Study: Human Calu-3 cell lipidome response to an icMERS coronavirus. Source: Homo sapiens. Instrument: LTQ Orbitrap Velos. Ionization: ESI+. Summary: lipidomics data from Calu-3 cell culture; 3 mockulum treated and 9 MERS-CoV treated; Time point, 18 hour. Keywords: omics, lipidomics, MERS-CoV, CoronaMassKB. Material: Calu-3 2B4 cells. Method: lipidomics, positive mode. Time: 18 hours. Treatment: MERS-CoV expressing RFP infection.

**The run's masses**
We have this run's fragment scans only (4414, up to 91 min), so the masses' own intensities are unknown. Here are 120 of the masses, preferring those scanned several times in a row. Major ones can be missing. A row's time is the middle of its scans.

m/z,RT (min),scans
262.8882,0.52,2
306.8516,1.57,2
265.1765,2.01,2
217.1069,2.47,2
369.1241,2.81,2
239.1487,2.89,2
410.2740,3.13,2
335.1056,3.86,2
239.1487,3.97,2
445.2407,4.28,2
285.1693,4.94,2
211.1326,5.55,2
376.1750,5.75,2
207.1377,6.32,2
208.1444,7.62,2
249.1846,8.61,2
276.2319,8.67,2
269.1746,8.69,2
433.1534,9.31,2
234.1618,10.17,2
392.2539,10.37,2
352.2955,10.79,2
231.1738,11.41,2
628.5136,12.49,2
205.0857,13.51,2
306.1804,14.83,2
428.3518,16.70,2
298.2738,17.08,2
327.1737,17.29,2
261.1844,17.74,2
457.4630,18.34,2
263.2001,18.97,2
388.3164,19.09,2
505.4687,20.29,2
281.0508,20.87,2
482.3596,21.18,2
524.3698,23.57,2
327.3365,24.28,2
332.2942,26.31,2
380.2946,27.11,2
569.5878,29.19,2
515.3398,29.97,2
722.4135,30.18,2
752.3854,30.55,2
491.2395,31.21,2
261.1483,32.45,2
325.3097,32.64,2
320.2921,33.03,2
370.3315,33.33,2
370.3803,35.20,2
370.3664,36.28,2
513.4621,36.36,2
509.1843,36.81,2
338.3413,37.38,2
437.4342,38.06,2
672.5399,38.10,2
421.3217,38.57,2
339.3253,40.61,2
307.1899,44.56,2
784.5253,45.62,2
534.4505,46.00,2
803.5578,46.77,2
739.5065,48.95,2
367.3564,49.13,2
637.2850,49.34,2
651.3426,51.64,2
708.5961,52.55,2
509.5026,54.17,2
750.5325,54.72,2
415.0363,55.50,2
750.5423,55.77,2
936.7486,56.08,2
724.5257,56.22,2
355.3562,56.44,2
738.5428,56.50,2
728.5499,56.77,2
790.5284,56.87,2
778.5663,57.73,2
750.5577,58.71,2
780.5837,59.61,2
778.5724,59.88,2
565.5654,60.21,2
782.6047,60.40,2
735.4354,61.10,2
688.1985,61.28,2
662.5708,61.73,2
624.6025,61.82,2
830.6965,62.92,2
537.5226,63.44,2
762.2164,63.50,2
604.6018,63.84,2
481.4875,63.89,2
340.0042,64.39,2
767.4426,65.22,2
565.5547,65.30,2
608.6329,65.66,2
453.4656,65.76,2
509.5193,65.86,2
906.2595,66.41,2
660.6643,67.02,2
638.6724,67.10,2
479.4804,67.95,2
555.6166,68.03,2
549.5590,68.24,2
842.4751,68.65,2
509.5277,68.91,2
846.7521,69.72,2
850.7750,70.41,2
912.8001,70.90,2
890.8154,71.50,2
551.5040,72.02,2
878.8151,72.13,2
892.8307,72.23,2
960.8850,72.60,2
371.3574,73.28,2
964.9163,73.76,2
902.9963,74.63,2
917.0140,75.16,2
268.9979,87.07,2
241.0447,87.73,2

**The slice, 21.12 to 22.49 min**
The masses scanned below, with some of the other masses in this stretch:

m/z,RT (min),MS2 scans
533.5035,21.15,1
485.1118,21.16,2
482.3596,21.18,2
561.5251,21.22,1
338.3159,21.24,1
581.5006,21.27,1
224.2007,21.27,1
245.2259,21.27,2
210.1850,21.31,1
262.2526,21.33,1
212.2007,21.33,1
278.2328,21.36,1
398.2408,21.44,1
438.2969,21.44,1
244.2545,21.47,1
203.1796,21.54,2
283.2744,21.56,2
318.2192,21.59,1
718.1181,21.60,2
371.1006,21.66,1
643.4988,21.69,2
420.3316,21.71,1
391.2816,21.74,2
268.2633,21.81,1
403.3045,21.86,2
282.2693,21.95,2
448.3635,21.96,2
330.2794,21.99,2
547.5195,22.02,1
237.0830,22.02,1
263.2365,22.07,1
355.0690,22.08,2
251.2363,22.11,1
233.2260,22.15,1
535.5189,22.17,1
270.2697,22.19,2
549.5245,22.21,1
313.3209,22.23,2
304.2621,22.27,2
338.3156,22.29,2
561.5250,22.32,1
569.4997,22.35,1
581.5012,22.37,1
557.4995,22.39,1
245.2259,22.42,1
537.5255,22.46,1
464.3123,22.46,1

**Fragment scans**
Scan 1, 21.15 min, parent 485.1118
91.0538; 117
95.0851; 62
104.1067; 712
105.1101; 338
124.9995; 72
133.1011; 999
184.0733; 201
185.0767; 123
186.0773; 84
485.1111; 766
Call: Low-mass fragments fit 133.1011 C10H13+, 104.1067 C5H14NO+, 95.0851 C7H11+, 91.0538 C7H7+. Often a marker: 104.1067 (choline); isomers are possible.

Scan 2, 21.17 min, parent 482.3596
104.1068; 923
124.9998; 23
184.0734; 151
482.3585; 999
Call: Probably LPC O-16:0, C24H52NO6P, as [M+H]+.
Fragment ions: m/z 482.3585 C24H53NO6P+ precursor; m/z 184.0734 C5H15NO4P+; m/z 104.1068 C5H14NO+

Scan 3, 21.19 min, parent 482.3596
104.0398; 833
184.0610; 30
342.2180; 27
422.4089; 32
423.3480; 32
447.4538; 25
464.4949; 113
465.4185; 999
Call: Composition C24H53NO6P+; not identified further. A better scan would help confirm this.

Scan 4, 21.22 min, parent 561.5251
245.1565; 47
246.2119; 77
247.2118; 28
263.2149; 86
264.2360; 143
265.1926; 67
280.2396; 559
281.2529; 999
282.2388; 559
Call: Best ion formula, uncertain: C36H67N2O2+. The selected precursor is its M+2 isotope peak.

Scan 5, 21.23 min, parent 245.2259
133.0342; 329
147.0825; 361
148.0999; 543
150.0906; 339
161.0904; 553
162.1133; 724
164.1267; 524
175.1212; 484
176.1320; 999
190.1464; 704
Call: Best ion formula, uncertain: C18H29+. Another ion of the same compound would help confirm this. Some main peaks are unassigned, so the spectrum may be mixed.

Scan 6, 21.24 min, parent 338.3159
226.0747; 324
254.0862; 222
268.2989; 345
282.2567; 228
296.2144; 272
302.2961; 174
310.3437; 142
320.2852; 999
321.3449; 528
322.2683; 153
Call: Neutral losses: 2 H2O to 302.2961.

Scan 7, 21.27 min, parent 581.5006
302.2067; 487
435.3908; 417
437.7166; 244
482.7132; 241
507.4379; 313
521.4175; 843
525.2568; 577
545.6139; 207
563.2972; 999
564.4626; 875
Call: Best ion formula, uncertain: C36H66N2NaO2+. Another ion of the same compound would help confirm this.

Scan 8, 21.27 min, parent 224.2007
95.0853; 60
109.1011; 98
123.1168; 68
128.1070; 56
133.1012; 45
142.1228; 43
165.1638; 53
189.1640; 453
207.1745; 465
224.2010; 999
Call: Tentatively the lipid FA 14:2 amide (C14H25NO, [M+H]+).
Fragment ions: m/z 224.2010 C14H26NO+ precursor; m/z 207.1745 C14H23O+; m/z 189.1640 C14H21+; m/z 165.1638 C12H21+; m/z 142.1228 C8H16NO+; m/z 128.1070 C7H14NO+; m/z 123.1168 C9H15+; m/z 109.1011 C8H13+; m/z 95.0853 C7H11+

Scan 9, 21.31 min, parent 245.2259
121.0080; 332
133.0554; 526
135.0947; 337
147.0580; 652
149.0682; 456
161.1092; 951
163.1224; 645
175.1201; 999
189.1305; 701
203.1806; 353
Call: Best ion formula, uncertain: C18H29+. Another ion of the same compound would help confirm this. Some main peaks are unassigned, so the spectrum may be mixed.

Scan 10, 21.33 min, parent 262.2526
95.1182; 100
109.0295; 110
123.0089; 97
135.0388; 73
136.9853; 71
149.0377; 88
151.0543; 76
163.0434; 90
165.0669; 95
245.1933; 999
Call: Composition C18H32N+; not identified further. A better scan would help confirm this. Some main peaks are unassigned, so the spectrum may be mixed.

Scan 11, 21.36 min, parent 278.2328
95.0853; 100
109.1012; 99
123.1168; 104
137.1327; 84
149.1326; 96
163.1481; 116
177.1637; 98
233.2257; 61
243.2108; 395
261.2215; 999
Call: Not annotated.

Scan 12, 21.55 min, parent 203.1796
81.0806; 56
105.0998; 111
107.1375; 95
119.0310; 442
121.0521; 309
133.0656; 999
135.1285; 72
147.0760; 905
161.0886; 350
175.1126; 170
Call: Composition C15H23+; not identified further. A better scan would help confirm this. Some main peaks are unassigned, so the spectrum may be mixed.

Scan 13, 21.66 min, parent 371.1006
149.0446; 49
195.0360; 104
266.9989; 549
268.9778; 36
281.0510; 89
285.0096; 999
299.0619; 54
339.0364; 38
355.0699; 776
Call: Likely siloxane background ion.

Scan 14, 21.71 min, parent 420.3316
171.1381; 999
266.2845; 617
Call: Best ion formula, uncertain: C22H46NO6+.
Fragment ions: m/z 266.2845 C18H36N+; m/z 171.1381 C10H19O2+

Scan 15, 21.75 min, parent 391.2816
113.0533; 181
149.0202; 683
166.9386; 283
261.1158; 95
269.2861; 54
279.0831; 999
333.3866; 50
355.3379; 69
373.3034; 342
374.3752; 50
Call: Best ion formula, uncertain: C22H40NaO4+. Some main peaks are unassigned, so the spectrum may be mixed.

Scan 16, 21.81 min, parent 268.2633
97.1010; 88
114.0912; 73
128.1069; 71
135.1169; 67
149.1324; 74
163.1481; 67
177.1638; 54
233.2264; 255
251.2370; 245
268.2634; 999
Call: Tentatively the lipid FA 17:1 amide (C17H33NO, [M+H]+).
Fragment ions: m/z 268.2634 C17H34NO+ precursor; m/z 251.2370 C17H31O+; m/z 233.2264 C17H29+; m/z 135.1169 C10H15+; m/z 128.1069 C7H14NO+; m/z 114.0912 C6H12NO+; m/z 97.1010 C7H13+

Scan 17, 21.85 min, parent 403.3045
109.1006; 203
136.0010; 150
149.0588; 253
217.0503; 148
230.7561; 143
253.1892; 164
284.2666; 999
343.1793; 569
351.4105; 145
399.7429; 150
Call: Best ion formula, uncertain: C22H43O6+. A better scan would help confirm this.

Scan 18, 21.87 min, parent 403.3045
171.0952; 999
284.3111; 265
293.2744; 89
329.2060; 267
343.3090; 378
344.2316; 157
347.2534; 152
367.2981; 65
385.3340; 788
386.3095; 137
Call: Best ion formula, uncertain: C22H43O6+. A better scan would help confirm this. Some main peaks are unassigned, so the spectrum may be mixed.

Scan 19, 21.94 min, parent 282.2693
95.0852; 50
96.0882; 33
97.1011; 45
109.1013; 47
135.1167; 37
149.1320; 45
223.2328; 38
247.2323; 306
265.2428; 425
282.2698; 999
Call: Neutral losses: NH3 to 265.2428, H2O + NH3 to 247.2323.

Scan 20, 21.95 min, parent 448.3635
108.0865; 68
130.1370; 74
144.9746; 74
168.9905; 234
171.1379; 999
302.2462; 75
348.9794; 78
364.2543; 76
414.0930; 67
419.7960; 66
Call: Best ion formula, uncertain: C24H50NO6+. A better scan would help confirm this.
Fragment ions: m/z 171.1379 C10H19O2+

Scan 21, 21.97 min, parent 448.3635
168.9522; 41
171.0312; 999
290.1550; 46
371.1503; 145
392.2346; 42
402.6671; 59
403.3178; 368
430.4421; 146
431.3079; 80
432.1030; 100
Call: Best ion formula, uncertain: C24H50NO6+. A better scan would help confirm this.

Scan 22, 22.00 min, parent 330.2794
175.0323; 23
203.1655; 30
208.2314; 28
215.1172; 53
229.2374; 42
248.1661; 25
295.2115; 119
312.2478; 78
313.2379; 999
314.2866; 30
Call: Composition C22H36NO+; not identified further. A better scan would help confirm this.

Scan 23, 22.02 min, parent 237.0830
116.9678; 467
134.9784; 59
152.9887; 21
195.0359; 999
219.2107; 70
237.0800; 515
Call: Likely inorganic or metal-containing ion.

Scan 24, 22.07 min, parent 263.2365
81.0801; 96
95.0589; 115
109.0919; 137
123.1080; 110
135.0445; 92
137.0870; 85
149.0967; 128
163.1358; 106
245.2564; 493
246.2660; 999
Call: Composition C18H31O+; not identified further. A better scan would help confirm this. Some main peaks are unassigned, so the spectrum may be mixed.

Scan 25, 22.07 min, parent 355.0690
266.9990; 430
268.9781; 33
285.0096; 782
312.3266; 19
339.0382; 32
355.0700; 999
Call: Likely siloxane background ion.

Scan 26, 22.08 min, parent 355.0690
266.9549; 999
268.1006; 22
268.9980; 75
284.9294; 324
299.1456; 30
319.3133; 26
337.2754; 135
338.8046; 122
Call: Likely siloxane background ion. A better scan would help confirm this.

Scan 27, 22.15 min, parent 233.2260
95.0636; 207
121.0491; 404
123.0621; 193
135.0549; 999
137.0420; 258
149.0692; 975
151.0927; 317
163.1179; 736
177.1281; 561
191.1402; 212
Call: Composition C17H29+; not identified further. A better scan would help confirm this. Some main peaks are unassigned, so the spectrum may be mixed.

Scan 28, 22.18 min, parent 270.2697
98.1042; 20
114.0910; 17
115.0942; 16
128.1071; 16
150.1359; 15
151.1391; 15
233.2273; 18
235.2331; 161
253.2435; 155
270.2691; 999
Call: Neutral losses: NH3 to 253.2435, H2O + NH3 to 235.2331.

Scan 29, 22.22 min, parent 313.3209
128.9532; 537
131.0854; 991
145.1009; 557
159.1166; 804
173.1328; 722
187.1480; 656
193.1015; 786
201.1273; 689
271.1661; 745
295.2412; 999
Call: Composition C19H41N2O+; not identified further. A better scan would help confirm this.

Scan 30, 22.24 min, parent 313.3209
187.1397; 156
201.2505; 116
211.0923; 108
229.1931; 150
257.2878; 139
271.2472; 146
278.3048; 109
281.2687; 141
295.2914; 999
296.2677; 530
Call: Composition C19H41N2O+; not identified further. A better scan would help confirm this. Some main peaks are unassigned, so the spectrum may be mixed.

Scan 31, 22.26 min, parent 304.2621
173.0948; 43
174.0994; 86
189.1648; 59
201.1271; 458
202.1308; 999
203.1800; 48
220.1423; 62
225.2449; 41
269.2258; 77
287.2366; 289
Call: Composition C20H34NO+; not identified further. A better scan would help confirm this.

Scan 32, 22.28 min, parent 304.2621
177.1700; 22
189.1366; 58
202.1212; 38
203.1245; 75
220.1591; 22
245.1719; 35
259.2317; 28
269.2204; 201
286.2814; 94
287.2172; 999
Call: Best ion formula, uncertain: C20H34NO+. A better scan would help confirm this. Some main peaks are unassigned, so the spectrum may be mixed.

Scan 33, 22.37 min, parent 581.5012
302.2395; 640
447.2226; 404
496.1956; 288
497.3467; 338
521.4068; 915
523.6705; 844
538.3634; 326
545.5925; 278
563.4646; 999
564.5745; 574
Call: Best ion formula, uncertain: C36H66N2NaO2+. Another ion of the same compound would help confirm this.

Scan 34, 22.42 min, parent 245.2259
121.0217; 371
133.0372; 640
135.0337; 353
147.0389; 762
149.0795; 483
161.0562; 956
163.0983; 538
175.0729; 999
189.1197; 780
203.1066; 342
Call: Composition C18H29+; not identified further. Another ion of the same compound would help confirm this. Some main peaks are unassigned, so the spectrum may be mixed.

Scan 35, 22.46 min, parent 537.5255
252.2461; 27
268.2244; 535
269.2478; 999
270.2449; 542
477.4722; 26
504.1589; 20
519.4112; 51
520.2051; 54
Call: Best ion formula, uncertain: C34H67N2O2+. The selected precursor is its M+2 isotope peak.

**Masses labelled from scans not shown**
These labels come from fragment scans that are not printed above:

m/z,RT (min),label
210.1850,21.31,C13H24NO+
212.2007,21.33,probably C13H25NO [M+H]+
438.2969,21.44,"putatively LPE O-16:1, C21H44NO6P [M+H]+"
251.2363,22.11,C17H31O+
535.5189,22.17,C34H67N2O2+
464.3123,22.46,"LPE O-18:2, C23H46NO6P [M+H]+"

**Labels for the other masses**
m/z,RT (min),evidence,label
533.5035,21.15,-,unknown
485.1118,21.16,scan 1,unknown
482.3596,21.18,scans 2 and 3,"likely LPC O-16:0, C24H52NO6P [M+H]+"
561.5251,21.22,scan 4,perhaps an isotope peak of C36H67N2O2+
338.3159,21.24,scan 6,unknown
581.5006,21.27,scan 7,tentatively C36H66N2NaO2+
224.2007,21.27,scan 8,"tentatively FA 14:2 amide, C14H25NO [M+H]+"
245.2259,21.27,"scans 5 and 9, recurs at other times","tentatively C18H29+ (the spectrum may be mixed) (perhaps background, or a peak's tail)"
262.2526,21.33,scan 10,probably C18H32N+ (the spectrum may be mixed)
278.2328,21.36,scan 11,unknown
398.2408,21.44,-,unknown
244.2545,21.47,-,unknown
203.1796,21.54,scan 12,probably C15H23+ (the spectrum may be mixed)
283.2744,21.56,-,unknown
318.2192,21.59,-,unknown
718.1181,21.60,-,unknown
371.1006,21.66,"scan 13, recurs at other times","probably a siloxane background ion (perhaps background, or a peak's tail)"
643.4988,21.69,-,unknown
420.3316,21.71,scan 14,tentatively C22H46NO6+
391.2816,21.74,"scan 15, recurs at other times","tentatively C22H40NaO4+ (the spectrum may be mixed) (perhaps background, or a peak's tail)"
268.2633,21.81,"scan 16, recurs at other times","tentatively FA 17:1 amide, C17H33NO [M+H]+, usually a lab contaminant (perhaps background, or a peak's tail)"
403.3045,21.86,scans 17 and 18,tentatively C22H43O6+
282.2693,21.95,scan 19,unknown
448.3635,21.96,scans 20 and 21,tentatively C24H50NO6+
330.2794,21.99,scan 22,probably C22H36NO+
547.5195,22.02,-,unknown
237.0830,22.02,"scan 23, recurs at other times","probably an inorganic or metal-containing ion (perhaps background, or a peak's tail)"
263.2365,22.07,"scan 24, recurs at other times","probably C18H31O+ (the spectrum may be mixed) (perhaps background, or a peak's tail)"
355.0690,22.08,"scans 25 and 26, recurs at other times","probably a siloxane background ion (perhaps background, or a peak's tail)"
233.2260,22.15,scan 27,probably C17H29+ (the spectrum may be mixed)
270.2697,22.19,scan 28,unknown
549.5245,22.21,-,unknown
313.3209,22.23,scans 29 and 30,probably C19H41N2O+
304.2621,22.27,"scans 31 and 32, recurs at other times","probably C20H34NO+ (perhaps background, or a peak's tail)"
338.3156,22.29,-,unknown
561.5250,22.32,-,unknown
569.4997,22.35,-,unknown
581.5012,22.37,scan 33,tentatively C36H66N2NaO2+
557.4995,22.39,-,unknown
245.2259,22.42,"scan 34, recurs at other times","probably C18H29+ (the spectrum may be mixed) (perhaps background, or a peak's tail)"
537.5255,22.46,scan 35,perhaps an isotope peak of C34H67N2O2+